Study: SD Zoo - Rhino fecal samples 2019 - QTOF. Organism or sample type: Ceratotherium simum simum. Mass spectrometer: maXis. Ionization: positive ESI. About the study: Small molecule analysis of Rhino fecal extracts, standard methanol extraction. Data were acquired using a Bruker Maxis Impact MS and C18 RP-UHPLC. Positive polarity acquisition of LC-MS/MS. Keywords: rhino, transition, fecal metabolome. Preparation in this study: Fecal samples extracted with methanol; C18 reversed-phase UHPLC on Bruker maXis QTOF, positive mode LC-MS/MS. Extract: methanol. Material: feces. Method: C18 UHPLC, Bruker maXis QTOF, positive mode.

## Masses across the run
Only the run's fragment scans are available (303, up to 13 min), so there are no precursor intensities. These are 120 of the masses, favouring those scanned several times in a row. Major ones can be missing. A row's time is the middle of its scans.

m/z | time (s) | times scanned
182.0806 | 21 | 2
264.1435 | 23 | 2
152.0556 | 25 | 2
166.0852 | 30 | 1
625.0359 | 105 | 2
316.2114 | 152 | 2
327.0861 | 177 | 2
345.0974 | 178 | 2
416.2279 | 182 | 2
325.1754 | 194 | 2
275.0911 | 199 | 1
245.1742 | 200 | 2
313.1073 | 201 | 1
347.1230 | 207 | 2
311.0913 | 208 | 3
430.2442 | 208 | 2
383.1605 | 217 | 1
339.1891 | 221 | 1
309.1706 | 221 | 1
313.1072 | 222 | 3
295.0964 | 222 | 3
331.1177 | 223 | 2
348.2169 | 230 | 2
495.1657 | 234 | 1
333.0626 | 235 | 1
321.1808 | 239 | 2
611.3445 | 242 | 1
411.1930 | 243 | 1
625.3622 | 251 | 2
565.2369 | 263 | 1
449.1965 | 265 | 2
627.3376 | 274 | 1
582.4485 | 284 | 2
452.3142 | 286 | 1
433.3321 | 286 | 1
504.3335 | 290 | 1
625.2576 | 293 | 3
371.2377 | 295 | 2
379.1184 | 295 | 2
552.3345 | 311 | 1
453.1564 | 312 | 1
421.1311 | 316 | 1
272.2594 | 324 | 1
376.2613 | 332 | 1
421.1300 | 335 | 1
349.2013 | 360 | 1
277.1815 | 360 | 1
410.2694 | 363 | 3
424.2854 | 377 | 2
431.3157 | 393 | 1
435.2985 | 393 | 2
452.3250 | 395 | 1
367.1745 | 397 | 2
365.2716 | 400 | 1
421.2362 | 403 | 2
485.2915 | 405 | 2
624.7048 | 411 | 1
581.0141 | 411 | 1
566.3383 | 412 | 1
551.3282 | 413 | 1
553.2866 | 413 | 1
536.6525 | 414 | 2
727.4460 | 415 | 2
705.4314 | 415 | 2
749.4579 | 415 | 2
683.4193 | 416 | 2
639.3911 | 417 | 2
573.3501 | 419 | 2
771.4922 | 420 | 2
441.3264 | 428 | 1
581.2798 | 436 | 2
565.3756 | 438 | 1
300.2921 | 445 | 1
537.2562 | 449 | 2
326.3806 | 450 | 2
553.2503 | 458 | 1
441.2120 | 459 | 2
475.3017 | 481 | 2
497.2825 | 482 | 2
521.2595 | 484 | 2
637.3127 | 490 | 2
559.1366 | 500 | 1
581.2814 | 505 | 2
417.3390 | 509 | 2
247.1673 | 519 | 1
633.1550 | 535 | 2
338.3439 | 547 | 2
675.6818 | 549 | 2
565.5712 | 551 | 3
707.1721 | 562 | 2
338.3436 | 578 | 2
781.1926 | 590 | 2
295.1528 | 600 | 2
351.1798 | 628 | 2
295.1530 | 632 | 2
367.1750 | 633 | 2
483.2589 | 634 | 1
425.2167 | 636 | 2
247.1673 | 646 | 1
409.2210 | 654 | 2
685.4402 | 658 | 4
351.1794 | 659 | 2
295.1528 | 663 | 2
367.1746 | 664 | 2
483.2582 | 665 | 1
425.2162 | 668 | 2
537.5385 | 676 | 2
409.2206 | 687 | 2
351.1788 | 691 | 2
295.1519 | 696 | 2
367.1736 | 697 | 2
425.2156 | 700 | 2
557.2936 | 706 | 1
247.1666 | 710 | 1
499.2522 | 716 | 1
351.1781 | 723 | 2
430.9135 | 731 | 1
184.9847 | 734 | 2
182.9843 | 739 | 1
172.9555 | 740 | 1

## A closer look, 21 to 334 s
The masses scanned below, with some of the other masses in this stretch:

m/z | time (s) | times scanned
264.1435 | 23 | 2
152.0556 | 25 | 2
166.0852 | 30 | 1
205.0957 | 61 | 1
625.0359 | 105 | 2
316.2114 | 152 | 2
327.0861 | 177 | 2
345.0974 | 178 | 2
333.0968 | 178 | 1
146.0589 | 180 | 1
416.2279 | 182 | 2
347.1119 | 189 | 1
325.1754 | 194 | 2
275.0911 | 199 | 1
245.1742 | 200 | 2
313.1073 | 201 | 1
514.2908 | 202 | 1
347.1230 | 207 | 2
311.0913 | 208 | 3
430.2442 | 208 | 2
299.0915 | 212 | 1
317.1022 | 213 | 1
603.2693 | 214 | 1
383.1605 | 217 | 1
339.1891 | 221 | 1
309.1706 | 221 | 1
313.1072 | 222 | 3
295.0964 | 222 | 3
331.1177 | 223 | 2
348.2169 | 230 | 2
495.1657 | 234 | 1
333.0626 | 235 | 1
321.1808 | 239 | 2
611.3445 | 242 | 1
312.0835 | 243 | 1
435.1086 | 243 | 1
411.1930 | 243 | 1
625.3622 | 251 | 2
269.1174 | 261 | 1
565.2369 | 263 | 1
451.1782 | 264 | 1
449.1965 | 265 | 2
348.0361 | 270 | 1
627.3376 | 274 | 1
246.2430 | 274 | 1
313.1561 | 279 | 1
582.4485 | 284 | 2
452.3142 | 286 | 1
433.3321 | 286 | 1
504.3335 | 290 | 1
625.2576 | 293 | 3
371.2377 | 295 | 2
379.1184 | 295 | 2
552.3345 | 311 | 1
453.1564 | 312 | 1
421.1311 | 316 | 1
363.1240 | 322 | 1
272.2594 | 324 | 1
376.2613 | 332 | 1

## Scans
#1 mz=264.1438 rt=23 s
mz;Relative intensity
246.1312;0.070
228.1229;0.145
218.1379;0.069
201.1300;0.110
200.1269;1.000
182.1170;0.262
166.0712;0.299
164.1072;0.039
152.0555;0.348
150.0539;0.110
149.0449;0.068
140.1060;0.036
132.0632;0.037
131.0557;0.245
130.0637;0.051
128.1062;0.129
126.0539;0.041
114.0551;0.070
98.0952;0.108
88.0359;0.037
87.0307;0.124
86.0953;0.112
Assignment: Likely formula C11H21NO6 ([M+H]+, ion C11H22NO6+).
Peak formulas, by exact mass: 246.1312 C11H20NO5+ loss of H2O | 228.1229 C11H18NO4+ loss of 2 H2O | 218.1379 C10H20NO4+ loss of CH2O2 | 200.1269 C10H18NO3+ loss of CH2O2 + H2O | 182.1170 C10H16NO2+ | 166.0712 C5H12NO5+ loss of C6H10O | 152.0555 C4H10NO5+ loss of C7H12O | 150.0539 C8H8NO2+ | 149.0449 C5H9O5+ loss of C6H13NO | 130.0637 C9H8N+ | 128.1062 C7H14NO+ loss of C4H8O5 | 126.0539 C6H8NO2+ | 114.0551 C5H8NO2+ loss of C6H14O4 | 98.0952 C6H12N+ loss of C5H10O6 | 86.0953 C5H12N+ loss of C6H10O6
Chance of each structure for C11H21NO6 [M+H]+: CC(C)CC(NCC(=O)C(O)C(O)CO)C(=O)O (12%) | CC(C)CC(NCC1(O)OCC(O)C1O)C(=O)O (in silico) (11%) | something else (77%)

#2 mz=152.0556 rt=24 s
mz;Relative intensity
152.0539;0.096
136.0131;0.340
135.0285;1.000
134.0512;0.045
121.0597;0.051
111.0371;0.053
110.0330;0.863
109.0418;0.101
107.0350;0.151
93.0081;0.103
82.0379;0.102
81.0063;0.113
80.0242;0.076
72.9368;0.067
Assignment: Composition C5H6N5O+; not identified further.
Peak formulas, by exact mass: 135.0285 C5H3N4O+ loss of NH3 | 110.0330 C4H4N3O+ loss of CH2N2 | 107.0350 C4H3N4+ loss of CH3NO | 93.0081 C4HN2O+ loss of CH5N3 | 82.0379 C3H4N3+ loss of C2H2N2O | 81.0063 C3HN2O+ loss of C2H5N3 | 80.0242 C3H2N3+ loss of C2H4N2O

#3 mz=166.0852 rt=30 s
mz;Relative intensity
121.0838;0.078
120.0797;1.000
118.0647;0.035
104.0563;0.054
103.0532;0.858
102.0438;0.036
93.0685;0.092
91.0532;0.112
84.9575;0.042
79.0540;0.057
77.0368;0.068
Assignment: [M+H]+ of C9H11NO2: Phenylalanine, NC(Cc1ccccc1)C(=O)O.
Peak formulas, by exact mass: 120.0797 C8H10N+ phenylalanine immonium | 103.0532 C8H7+ loss of CH5NO2 | 93.0685 C7H9+ loss of C2H3NO2 | 91.0532 C7H7+ benzyl/tropylium | 79.0540 C6H7+ loss of C3H5NO2 | 77.0368 C6H5+ phenyl
Chance of each structure for C9H11NO2 [M+H]+: Phenylalanine, NC(Cc1ccccc1)C(=O)O (93%) | something else (7%)

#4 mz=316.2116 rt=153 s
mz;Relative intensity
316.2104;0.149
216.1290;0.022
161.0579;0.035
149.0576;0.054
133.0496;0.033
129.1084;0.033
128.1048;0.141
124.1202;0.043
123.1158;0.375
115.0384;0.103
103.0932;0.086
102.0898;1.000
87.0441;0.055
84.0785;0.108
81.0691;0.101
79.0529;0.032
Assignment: Likely formula C16H29NO5 ([M+H]+, ion C16H30NO5+). Likely class: Fatty Acyls.
Peak formulas, by exact mass: 316.2104 C16H30NO5+ precursor | 149.0576 C9H9O2+ | 128.1048 C7H14NO+ loss of C9H16O4 | 123.1158 C9H15+ loss of C7H15NO5 | 115.0384 C5H7O3+ | 102.0898 C5H12NO+ | 87.0441 C4H7O2+ | 84.0785 C5H10N+ | 81.0691 C6H9+
Chance of each structure for C16H29NO5 [M+H]+: COC(=O)CCC(=O)OCCN1C(C)(C)CC(O)CC1(C)C (11%) | CC1(C)CC(OC(=O)CCCC(=O)O)CC(C)(C)N1CCO (in silico) (3%) | COC(=O)CCC(=O)OC1CC(C)(C)N(CCO)C(C)(C)C1 (in silico) (3%) | something else (83%)

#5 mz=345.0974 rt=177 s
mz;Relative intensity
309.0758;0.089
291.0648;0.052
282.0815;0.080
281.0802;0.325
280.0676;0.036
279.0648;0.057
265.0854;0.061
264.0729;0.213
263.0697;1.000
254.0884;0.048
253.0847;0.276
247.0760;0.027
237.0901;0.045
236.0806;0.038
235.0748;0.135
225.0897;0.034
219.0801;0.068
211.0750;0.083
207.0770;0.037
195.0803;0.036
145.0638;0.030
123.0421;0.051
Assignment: Likely formula C18H16O7 ([M+H]+, ion C18H17O7+).
Peak formulas, by exact mass: 309.0758 C18H13O5+ loss of 2 H2O | 291.0648 C18H11O4+ loss of 3 H2O | 281.0802 C17H13O4+ loss of CH2O2 + H2O | 279.0648 C17H11O4+ | 265.0854 C17H13O3+ loss of CH4O4 | 263.0697 C17H11O3+ | 253.0847 C16H13O3+ loss of C2H4O4 | 237.0901 C16H13O2+ loss of C2H4O5 | 235.0748 C16H11O2+ loss of C2H6O5 | 219.0801 C16H11O+ loss of C2H6O6 | 211.0750 C14H11O2+ loss of C4H6O5 | 123.0421 C7H7O2+

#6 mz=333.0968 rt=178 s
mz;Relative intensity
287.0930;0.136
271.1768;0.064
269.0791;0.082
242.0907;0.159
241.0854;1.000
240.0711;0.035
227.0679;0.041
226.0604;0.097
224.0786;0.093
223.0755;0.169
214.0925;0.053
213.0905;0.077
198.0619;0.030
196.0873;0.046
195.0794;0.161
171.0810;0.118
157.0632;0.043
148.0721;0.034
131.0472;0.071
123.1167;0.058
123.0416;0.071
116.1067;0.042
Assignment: Likely formula C17H16O7 ([M+H]+, ion C17H17O7+).
Peak formulas, by exact mass: 287.0930 C16H15O5+ loss of CH2O2 | 269.0791 C16H13O4+ loss of CH2O2 + H2O | 241.0854 C15H13O3+ loss of C2H4O4 | 227.0679 C14H11O3+ loss of C3H6O4 | 223.0755 C15H11O2+ loss of C2H6O5 | 213.0905 C14H13O2+ loss of C3H4O5 | 195.0794 C14H11O+ loss of C3H6O6 | 171.0810 C12H11O+ loss of C5H6O6 | 157.0632 C11H9O+ loss of C6H8O6 | 131.0472 C9H7O+ | 123.0416 C7H7O2+

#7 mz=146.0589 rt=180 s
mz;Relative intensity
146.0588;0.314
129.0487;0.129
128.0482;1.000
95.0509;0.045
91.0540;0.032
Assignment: Composition C9H8NO+; not identified further. Likely class: Isoquinolines and derivatives.
Peak formulas, by exact mass: 146.0588 C9H8NO+ precursor | 128.0482 C9H6N+ loss of H2O

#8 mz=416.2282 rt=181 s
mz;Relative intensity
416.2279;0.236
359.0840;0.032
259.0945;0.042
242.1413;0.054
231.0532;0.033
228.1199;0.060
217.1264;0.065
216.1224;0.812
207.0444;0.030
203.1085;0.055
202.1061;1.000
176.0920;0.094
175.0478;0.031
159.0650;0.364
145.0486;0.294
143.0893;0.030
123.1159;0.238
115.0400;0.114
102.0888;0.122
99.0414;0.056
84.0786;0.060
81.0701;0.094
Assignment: Likely formula C20H33NO8 ([M+H]+, ion C20H34NO8+).
Peak formulas, by exact mass: 416.2279 C20H34NO8+ precursor | 228.1199 C11H18NO4+ loss of C9H16O4 | 216.1224 C10H18NO4+ | 202.1061 C9H16NO4+ | 176.0920 C7H14NO4+ | 159.0650 C7H11O4+ | 145.0486 C6H9O4+ | 123.1159 C9H15+ | 115.0400 C5H7O3+ | 84.0786 C5H10N+ | 81.0701 C6H9+
Chance of each structure for C20H33NO8 [M+H]+: COC(=O)CCC(=O)OC1CC(C)(C)N(CCOC(=O)CCC(=O)O)C(C)(C)C1 (in silico) (21%) | something else (79%)

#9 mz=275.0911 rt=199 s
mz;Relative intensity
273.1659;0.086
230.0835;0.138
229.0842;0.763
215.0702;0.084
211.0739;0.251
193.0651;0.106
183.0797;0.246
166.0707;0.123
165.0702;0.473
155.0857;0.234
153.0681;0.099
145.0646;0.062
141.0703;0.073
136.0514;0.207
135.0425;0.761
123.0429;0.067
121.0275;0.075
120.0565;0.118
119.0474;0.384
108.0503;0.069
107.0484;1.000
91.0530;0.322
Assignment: Likely formula C15H14O5 ([M+H]+, ion C15H15O5+). Likely class: Stilbenes.
Peak formulas, by exact mass: 229.0842 C14H13O3+ loss of CH2O2 | 215.0702 C13H11O3+ loss of C2H4O2 | 211.0739 C14H11O2+ loss of CH2O2 + H2O | 193.0651 C14H9O+ | 183.0797 C13H11O+ loss of C2H4O4 | 165.0702 C13H9+ loss of C2H6O5 | 155.0857 C12H11+ loss of C3H4O5 | 153.0681 C12H9+ loss of C3H6O5 | 145.0646 C10H9O+ loss of C5H6O4 | 141.0703 C11H9+ loss of C4H6O5 | 135.0425 C8H7O2+ loss of C7H8O3 | 123.0429 C7H7O2+ loss of C8H8O3 | 121.0275 C7H5O2+ loss of C8H10O3 | 119.0474 C8H7O+ loss of C7H8O4 | 107.0484 C7H7O+ loss of C8H8O4 | 91.0530 C7H7+ loss of C8H8O5
Chance of each structure for C15H14O5 [M+H]+: O=C(O)C(Cc1ccc(O)cc1)c1cc(O)cc(O)c1 (in silico) (6%) | 3-(2,4-dihydroxyphenyl)-2-(4-hydroxyphenyl)propanoic acid, O=C(O)C(Cc1ccc(O)cc1O)c1ccc(O)cc1 (3%) | O=C(O)C(Cc1cccc(O)c1)c1cc(O)cc(O)c1 (in silico) (3%) | something else (88%)

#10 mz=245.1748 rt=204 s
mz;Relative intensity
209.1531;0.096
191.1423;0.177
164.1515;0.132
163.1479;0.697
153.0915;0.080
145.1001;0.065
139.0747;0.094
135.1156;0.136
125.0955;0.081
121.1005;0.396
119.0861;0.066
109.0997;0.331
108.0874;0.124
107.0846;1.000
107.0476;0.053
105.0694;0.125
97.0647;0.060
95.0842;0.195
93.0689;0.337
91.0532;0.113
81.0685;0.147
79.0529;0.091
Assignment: Likely formula C13H24O4 ([M+H]+, ion C13H25O4+).
Peak formulas, by exact mass: 209.1531 C13H21O2+ loss of 2 H2O | 191.1423 C13H19O+ loss of 3 H2O | 163.1479 C12H19+ | 145.1001 C11H13+ | 135.1156 C10H15+ | 125.0955 C8H13O+ loss of C5H12O3 | 121.1005 C9H13+ | 119.0861 C9H11+ | 109.0997 C8H13+ loss of C5H12O4 | 107.0846 C8H11+ | 107.0476 C7H7O+ | 105.0694 C8H9+ | 97.0647 C6H9O+ loss of C7H16O3 | 95.0842 C7H11+ loss of C6H14O4 | 93.0689 C7H9+ | 91.0532 C7H7+ | 81.0685 C6H9+ loss of C7H16O4 | 79.0529 C6H7+

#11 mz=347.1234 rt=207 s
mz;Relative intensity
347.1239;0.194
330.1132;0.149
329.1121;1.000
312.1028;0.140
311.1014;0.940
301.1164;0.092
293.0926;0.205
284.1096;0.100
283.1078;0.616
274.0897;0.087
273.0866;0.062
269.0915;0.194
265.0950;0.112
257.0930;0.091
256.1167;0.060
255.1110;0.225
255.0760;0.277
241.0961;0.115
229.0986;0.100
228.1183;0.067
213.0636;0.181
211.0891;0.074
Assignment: Likely formula C17H18N2O6 ([M+H]+, ion C17H19N2O6+).
Peak formulas, by exact mass: 347.1239 C17H19N2O6+ precursor | 329.1121 C17H17N2O5+ loss of H2O | 311.1014 C17H15N2O4+ loss of 2 H2O | 301.1164 C16H17N2O4+ loss of CH2O2 | 293.0926 C17H13N2O3+ loss of 3 H2O | 283.1078 C16H15N2O3+ loss of CH2O2 + H2O | 273.0866 C14H13N2O4+ loss of C3H6O2 | 269.0915 C15H13N2O3+ loss of C2H6O3 | 265.0950 C16H13N2O2+ | 257.0930 C14H13N2O3+ loss of C3H6O3 | 255.1110 C15H15N2O2+ loss of C2H4O4 | 255.0760 C14H11N2O3+ loss of C3H8O3 | 241.0961 C14H13N2O2+ loss of C3H6O4 | 229.0986 C13H13N2O2+ loss of C4H6O4 | 213.0636 C12H9N2O2+ loss of C5H10O4

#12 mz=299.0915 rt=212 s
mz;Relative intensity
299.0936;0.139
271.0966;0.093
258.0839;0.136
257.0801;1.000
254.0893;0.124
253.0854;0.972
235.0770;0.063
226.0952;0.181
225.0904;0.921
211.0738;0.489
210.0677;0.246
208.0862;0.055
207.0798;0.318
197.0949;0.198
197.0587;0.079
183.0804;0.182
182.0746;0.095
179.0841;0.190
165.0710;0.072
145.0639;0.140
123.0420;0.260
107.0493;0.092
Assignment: Composition C17H15O5+; not identified further.
Peak formulas, by exact mass: 299.0936 C17H15O5+ precursor | 271.0966 C16H15O4+ loss of CO | 257.0801 C15H13O4+ loss of C2H2O | 253.0854 C16H13O3+ loss of CH2O2 | 235.0770 C16H11O2+ loss of CH2O2 + H2O | 225.0904 C15H13O2+ loss of C2H2O3 | 211.0738 C14H11O2+ loss of C3H4O3 | 207.0798 C15H11O+ loss of C2H4O4 | 197.0949 C14H13O+ loss of C3H2O4 | 197.0587 C13H9O2+ loss of C4H6O3 | 183.0804 C13H11O+ loss of C4H4O4 | 179.0841 C14H11+ loss of C3H4O5 | 165.0710 C13H9+ loss of C4H6O5 | 145.0639 C10H9O+ loss of C7H6O4 | 123.0420 C7H7O2+ loss of C10H8O3 | 107.0493 C7H7O+ loss of C10H8O4

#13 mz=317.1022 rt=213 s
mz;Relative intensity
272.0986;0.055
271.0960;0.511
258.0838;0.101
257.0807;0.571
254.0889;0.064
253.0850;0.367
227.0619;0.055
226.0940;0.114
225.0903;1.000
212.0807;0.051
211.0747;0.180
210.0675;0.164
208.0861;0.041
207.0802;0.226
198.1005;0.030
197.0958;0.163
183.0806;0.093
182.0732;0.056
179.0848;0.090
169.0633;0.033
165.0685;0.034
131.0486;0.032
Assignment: Likely formula C17H16O6 ([M+H]+, ion C17H17O6+).
Peak formulas, by exact mass: 271.0960 C16H15O4+ loss of CH2O2 | 257.0807 C15H13O4+ loss of C2H4O2 | 253.0850 C16H13O3+ loss of CH2O2 + H2O | 225.0903 C15H13O2+ loss of C2H4O4 | 211.0747 C14H11O2+ loss of C3H6O4 | 207.0802 C15H11O+ loss of C2H6O5 | 197.0958 C14H13O+ loss of C3H4O5 | 183.0806 C13H11O+ loss of C4H6O5 | 179.0848 C14H11+ loss of C3H6O6
Chance of each structure for C17H16O6 [M+H]+: O=C(O)Cc1cc(Cc2ccc(O)c(CC(=O)O)c2)ccc1O (8%) | O=C(O)CCc1ccc(O)c(-c2cc(CC(=O)O)ccc2O)c1 (in silico) (3%) | something else (89%)

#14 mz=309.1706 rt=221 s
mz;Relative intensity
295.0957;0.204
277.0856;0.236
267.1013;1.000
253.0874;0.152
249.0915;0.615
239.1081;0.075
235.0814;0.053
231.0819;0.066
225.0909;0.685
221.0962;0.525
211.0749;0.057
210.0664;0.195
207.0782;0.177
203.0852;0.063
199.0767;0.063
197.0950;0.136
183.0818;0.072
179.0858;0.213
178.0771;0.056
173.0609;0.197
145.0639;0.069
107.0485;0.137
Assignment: Tentative composition C17H25O5+. This ion alone may not settle the call. Some main peaks are unassigned, so the spectrum may be mixed.

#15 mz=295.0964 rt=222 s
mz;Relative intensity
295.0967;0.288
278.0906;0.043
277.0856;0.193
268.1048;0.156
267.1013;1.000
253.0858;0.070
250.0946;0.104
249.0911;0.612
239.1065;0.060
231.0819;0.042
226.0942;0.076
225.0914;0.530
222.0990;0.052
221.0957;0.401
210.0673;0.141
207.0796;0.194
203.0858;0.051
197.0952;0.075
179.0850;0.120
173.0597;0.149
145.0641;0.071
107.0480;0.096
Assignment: Composition C18H15O4+; not identified further.
Peak formulas, by exact mass: 295.0967 C18H15O4+ precursor | 277.0856 C18H13O3+ loss of H2O | 267.1013 C17H15O3+ loss of CO | 253.0858 C16H13O3+ loss of C2H2O | 249.0911 C17H13O2+ loss of CH2O2 | 239.1065 C16H15O2+ loss of C2O2 | 231.0819 C17H11O+ loss of CH2O2 + H2O | 225.0914 C15H13O2+ loss of C3H2O2 | 221.0957 C16H13O+ loss of C2H2O3 | 207.0796 C15H11O+ loss of C3H4O3 | 203.0858 C16H11+ loss of C2H4O4 | 197.0952 C14H13O+ loss of C4H2O3 | 179.0850 C14H11+ loss of C4H4O4 | 173.0597 C11H9O2+ loss of C7H6O2 | 145.0641 C10H9O+ loss of C8H6O3 | 107.0480 C7H7O+ loss of C11H8O3

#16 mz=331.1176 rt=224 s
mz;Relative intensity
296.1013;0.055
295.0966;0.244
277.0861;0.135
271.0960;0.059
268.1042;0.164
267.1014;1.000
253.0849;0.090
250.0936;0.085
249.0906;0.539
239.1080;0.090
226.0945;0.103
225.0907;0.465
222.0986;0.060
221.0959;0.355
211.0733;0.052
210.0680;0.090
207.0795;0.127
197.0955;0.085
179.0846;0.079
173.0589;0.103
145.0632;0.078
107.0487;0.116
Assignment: Likely formula C18H18O6 ([M+H]+, ion C18H19O6+).
Peak formulas, by exact mass: 295.0966 C18H15O4+ loss of 2 H2O | 277.0861 C18H13O3+ loss of 3 H2O | 271.0960 C16H15O4+ loss of C2H4O2 | 267.1014 C17H15O3+ loss of CH2O2 + H2O | 253.0849 C16H13O3+ loss of C2H6O3 | 249.0906 C17H13O2+ | 239.1080 C16H15O2+ loss of C2H4O4 | 225.0907 C15H13O2+ loss of C3H6O4 | 221.0959 C16H13O+ loss of C2H6O5 | 211.0733 C14H11O2+ loss of C4H8O4 | 207.0795 C15H11O+ loss of C3H8O5 | 197.0955 C14H13O+ loss of C4H6O5 | 179.0846 C14H11+ loss of C4H8O6 | 173.0589 C11H9O2+ loss of C7H10O4 | 145.0632 C10H9O+ loss of C8H10O5 | 107.0487 C7H7O+

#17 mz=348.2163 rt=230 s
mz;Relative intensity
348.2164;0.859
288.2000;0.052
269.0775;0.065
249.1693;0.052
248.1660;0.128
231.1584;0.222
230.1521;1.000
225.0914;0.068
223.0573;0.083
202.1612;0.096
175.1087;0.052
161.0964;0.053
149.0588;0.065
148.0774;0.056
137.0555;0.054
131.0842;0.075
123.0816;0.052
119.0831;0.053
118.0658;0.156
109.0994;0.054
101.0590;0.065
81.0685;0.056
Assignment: Composition C20H30NO4+; not identified further.
Peak formulas, by exact mass: 348.2164 C20H30NO4+ precursor | 248.1660 C15H22NO2+ loss of C5H8O2 | 230.1521 C15H20NO+ loss of C5H10O3 | 161.0964 C11H13O+ loss of C9H17NO3 | 149.0588 C9H9O2+ loss of C11H21NO2 | 131.0842 C10H11+ | 123.0816 C8H11O+ | 119.0831 C9H11+ | 118.0658 C8H8N+ | 109.0994 C8H13+ | 101.0590 C5H9O2+ | 81.0685 C6H9+

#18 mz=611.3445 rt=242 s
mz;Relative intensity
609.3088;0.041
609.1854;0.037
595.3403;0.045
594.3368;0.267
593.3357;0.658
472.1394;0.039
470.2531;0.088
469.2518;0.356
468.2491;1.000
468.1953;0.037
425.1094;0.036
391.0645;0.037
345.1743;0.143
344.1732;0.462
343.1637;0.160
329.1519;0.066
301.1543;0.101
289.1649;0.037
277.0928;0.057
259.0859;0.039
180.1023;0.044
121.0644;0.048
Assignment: Likely formula C33H46N4O7 ([M+H]+, ion C33H47N4O7+). Likely class: Tetrapyrroles and derivatives.
Peak formulas, by exact mass: 593.3357 C33H45N4O6+ loss of H2O | 344.1732 C22H22N3O+ | 180.1023 C10H14NO2+ | 121.0644 C8H9O+
Chance of each structure for C33H46N4O7 [M+H]+: CCC1C(C=C2NC(Cc3[nH]c(CC4NC(=O)C(C(C)O)=C4C)c(C)c3CCC(=O)O)=C(CCC(=O)O)C2C)NC(=O)C1C (6%) | CC=C1C(O)NC(Cc2[nH]c(C=c3[nH]c(=C(O)C4NC(=O)C(C)C4CC)c(C)c3CCC(=O)O)c(CCC(=O)O)c2C)C1C (6%) | something else (88%)

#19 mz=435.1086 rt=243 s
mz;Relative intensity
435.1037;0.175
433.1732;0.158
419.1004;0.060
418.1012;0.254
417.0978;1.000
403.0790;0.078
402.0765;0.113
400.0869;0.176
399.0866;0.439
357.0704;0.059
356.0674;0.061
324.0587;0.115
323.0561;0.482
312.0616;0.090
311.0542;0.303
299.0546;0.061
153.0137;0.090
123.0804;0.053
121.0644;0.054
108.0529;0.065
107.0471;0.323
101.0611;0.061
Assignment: Likely formula C24H18O8 ([M+H]+, ion C24H19O8+).
Peak formulas, by exact mass: 435.1037 C24H19O8+ precursor | 417.0978 C24H17O7+ loss of H2O | 403.0790 C23H15O7+ loss of CH4O | 399.0866 C24H15O6+ loss of 2 H2O | 357.0704 C22H13O5+ loss of C2H6O3 | 323.0561 C18H11O6+ loss of C6H8O2 | 311.0542 C17H11O6+ loss of C7H8O2 | 299.0546 C16H11O6+ loss of C8H8O2 | 123.0804 C8H11O+ | 121.0644 C8H9O+ | 107.0471 C7H7O+ | 101.0611 C5H9O2+

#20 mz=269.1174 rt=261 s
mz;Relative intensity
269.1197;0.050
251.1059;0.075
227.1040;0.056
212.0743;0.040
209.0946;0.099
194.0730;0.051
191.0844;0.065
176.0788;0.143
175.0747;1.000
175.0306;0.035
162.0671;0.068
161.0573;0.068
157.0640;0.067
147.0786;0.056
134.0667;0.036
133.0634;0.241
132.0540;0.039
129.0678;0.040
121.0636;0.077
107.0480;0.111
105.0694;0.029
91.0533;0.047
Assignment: Composition C17H17O3+; not identified further.
Peak formulas, by exact mass: 251.1059 C17H15O2+ loss of H2O | 227.1040 C15H15O2+ loss of C2H2O | 209.0946 C15H13O+ loss of C2H4O2 | 191.0844 C15H11+ loss of C2H6O3 | 175.0747 C11H11O2+ loss of C6H6O | 161.0573 C10H9O2+ loss of C7H8O | 157.0640 C11H9O+ loss of C6H8O2 | 147.0786 C10H11O+ loss of C7H6O2 | 133.0634 C9H9O+ loss of C8H8O2 | 129.0678 C10H9+ loss of C7H8O3 | 121.0636 C8H9O+ loss of C9H8O2 | 107.0480 C7H7O+ loss of C10H10O2 | 91.0533 C7H7+ loss of C10H10O3

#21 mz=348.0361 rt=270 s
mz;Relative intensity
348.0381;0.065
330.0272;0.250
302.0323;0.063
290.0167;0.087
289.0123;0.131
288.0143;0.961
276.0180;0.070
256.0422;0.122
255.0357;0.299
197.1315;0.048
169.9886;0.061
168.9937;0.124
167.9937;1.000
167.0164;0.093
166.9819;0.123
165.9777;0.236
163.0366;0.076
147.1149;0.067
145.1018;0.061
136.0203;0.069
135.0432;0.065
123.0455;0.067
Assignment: Likely formula C16H13NO4S2 ([M+H]+, ion C16H14NO4S2+).
Peak formulas, by exact mass: 348.0381 C16H14NO4S2+ precursor | 330.0272 C16H12NO3S2+ loss of H2O | 302.0323 C15H12NO2S2+ loss of CH2O2 | 288.0143 C14H10NO2S2+ loss of C2H4O2 | 169.9886 C6H4NO3S+ loss of C10H10OS | 168.9937 C7H5O3S+ loss of C9H9NOS | 167.9937 C7H6NS2+ loss of C9H8O4 | 167.0164 C8H7O2S+ loss of C8H7NO2S | 166.9819 C4H7O3S2+ loss of C12H7NO | 165.9777 C7H4NS2+ loss of C9H10O4 | 163.0366 C9H7O3+ loss of C7H7NOS2 | 136.0203 C7H6NS+ | 135.0432 C8H7O2+

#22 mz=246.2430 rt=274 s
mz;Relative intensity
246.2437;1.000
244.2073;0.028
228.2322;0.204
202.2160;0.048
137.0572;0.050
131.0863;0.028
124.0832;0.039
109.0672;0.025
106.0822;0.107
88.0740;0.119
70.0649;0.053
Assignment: Composition C14H32NO2+; not identified further.
Peak formulas, by exact mass: 246.2437 C14H32NO2+ precursor | 228.2322 C14H30NO+ loss of H2O | 202.2160 C12H28NO+ loss of C2H4O | 88.0740 C4H10NO+ loss of C10H22O | 70.0649 C4H8N+
Chance of each structure: 2-[decyl(2-hydroxyethyl)amino]ethanol, CCCCCCCCCCN(CCO)CCO as [M+H]+ (45%) | Myristic acid, CCCCCCCCCCCCCC(=O)O as [M+NH4]+ (7%) | something else (48%)

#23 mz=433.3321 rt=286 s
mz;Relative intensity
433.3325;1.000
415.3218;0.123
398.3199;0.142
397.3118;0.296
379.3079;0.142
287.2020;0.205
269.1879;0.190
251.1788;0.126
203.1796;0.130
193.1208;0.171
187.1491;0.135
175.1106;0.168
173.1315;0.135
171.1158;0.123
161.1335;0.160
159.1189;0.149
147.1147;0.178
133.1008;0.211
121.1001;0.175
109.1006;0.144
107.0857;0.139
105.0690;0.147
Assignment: Composition C27H45O4+; not identified further.
Peak formulas, by exact mass: 433.3325 C27H45O4+ precursor | 415.3218 C27H43O3+ loss of H2O | 397.3118 C27H41O2+ loss of 2 H2O | 287.2020 C19H27O2+ loss of C8H18O2 | 203.1796 C15H23+ | 193.1208 C12H17O2+ | 187.1491 C14H19+ | 175.1106 C12H15O+ | 173.1315 C13H17+ | 171.1158 C13H15+ | 161.1335 C12H17+ | 147.1147 C11H15+ | 133.1008 C10H13+ | 121.1001 C9H13+ | 109.1006 C8H13+ | 107.0857 C8H11+ | 105.0690 C8H9+

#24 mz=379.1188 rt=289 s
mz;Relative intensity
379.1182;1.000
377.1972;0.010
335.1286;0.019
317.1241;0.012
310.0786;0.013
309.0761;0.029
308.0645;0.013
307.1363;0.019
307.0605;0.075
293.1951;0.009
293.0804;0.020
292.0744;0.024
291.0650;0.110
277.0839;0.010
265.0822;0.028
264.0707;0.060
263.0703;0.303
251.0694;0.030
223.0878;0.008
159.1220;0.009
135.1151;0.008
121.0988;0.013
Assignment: Likely formula C22H18O6 ([M+H]+, ion C22H19O6+).
Peak formulas, by exact mass: 379.1182 C22H19O6+ precursor | 335.1286 C21H19O4+ loss of CO2 | 309.0761 C18H13O5+ loss of C4H6O | 307.0605 C18H11O5+ loss of C4H8O | 293.0804 C18H13O4+ loss of C4H6O2 | 291.0650 C18H11O4+ loss of C4H8O2 | 265.0822 C17H13O3+ loss of C5H6O3 | 263.0703 C17H11O3+ loss of C5H8O3 | 251.0694 C16H11O3+ loss of C6H8O3
Chance of each structure for C22H18O6 [M+H]+: Glabratephrinol, CC1(C)OC(=O)C2(COc3ccc4c(=O)cc(-c5ccccc5)oc4c32)C1O (16%) | something else (84%)

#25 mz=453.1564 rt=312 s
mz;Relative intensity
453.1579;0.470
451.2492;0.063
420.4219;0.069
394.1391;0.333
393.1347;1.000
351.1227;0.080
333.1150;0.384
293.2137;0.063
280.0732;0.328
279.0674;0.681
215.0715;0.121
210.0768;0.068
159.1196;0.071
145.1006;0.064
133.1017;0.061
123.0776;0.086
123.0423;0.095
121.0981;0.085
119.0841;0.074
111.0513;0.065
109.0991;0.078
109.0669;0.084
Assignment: Composition C25H25O8+; not identified further.
Peak formulas, by exact mass: 393.1347 C23H21O6+ loss of C2H4O2 | 351.1227 C21H19O5+ loss of C4H6O3 | 215.0715 C13H11O3+ | 145.1006 C11H13+ | 133.1017 C10H13+ | 123.0423 C7H7O2+ | 119.0841 C9H11+ | 109.0991 C8H13+

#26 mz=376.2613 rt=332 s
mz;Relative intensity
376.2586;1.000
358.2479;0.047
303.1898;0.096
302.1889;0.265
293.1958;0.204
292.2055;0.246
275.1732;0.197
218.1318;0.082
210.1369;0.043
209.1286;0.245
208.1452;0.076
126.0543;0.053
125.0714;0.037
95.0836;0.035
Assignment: Tentatively CC(C)(C)C(=O)Nc1cc(NC(=O)C(C)(C)C)cc(NC(=O)C(C)(C)C)c1 (C21H33N3O3, [M+H]+).
Peak formulas, by exact mass: 376.2586 C21H34N3O3+ precursor | 358.2479 C21H32N3O2+ loss of H2O | 275.1732 C16H23N2O2+ loss of C5H11NO | 209.1286 C11H17N2O2+ loss of C10H17NO | 126.0543 C6H8NO2+ | 125.0714 C6H9N2O+ | 95.0836 C7H11+
Chance of each structure for C21H33N3O3 [M+H]+: CC(C)(C)C(=O)Nc1cc(NC(=O)C(C)(C)C)cc(NC(=O)C(C)(C)C)c1 (63%) | N-[3,5-bis(2-methylbutanoylamino)phenyl]-2-methylbutanamide, CCC(C)C(=O)Nc1cc(NC(=O)C(C)CC)cc(NC(=O)C(C)CC)c1 (4%) | something else (33%)

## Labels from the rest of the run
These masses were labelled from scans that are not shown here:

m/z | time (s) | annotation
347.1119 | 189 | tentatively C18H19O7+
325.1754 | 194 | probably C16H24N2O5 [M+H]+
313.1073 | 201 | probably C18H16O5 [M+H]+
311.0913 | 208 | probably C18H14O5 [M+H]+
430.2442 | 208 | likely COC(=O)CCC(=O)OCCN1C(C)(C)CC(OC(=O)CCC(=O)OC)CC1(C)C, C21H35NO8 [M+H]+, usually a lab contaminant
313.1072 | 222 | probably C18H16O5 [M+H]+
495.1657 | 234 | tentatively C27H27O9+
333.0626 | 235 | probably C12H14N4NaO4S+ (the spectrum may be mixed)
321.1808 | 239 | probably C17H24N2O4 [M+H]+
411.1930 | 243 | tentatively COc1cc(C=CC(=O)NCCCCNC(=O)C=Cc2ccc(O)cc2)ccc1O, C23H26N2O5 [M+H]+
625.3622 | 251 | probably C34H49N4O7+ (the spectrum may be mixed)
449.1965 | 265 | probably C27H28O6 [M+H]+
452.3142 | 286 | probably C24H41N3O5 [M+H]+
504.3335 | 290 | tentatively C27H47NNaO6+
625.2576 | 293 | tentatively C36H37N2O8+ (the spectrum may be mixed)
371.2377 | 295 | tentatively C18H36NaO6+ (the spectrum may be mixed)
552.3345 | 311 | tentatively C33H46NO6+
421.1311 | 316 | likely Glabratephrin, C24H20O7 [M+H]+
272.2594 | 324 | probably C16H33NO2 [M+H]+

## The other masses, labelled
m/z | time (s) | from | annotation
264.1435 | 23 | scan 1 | probably C11H21NO6 [M+H]+
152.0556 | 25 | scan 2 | C5H6N5O+
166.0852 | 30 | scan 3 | Phenylalanine, C9H11NO2 [M+H]+
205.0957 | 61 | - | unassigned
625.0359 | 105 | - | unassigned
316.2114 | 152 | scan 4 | probably C16H29NO5 [M+H]+
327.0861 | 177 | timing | probably [M+H-H2O]+ of the molecule that gives 345.0974 (C18H16O7)
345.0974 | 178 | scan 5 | probably C18H16O7 [M+H]+
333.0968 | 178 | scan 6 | probably C17H16O7 [M+H]+
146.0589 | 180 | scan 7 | C9H8NO+
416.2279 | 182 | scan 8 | probably C20H33NO8 [M+H]+
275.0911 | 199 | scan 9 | probably C15H14O5 [M+H]+
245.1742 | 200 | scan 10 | probably C13H24O4 [M+H]+
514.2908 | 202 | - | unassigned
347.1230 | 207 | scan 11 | probably C17H18N2O6 [M+H]+
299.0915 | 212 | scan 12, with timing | probably [M+H-H2O]+ of the molecule that gives 317.1022 (C17H16O6)
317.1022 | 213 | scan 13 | probably C17H16O6 [M+H]+
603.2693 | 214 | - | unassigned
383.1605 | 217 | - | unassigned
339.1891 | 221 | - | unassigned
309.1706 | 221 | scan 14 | tentatively C17H25O5+ (the spectrum may be mixed)
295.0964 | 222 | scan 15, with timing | probably [M+H-2H2O]+ of the molecule that gives 331.1177 (C18H18O6)
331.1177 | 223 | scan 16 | probably C18H18O6 [M+H]+
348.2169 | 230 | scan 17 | C20H30NO4+
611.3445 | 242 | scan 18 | probably C33H46N4O7 [M+H]+
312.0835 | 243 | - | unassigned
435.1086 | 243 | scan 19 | probably C24H18O8 [M+H]+
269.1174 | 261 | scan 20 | C17H17O3+
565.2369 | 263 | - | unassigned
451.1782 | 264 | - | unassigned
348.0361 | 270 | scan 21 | probably C16H13NO4S2 [M+H]+
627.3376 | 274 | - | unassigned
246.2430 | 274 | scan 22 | C14H32NO2+
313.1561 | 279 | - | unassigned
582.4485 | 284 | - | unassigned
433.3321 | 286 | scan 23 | C27H45O4+
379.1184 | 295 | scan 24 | probably C22H18O6 [M+H]+
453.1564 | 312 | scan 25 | C25H25O8+
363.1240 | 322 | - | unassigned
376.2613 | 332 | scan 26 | tentatively CC(C)(C)C(=O)Nc1cc(NC(=O)C(C)(C)C)cc(NC(=O)C(C)(C)C)c1, C21H33N3O3 [M+H]+, usually a lab contaminant

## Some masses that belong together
- At 178 s, 2 masses probably come from one molecule, C18H16O7: 345.0974 [M+H]+ and 327.0861 [M+H-H2O]+.
- At 213 s, 2 masses probably come from one molecule, C17H16O6: 317.1022 [M+H]+ and 299.0915 [M+H-H2O]+.
- At 223 s, 2 masses probably come from one molecule, C18H18O6: 331.1177 [M+H]+ and 295.0964 [M+H-2H2O]+.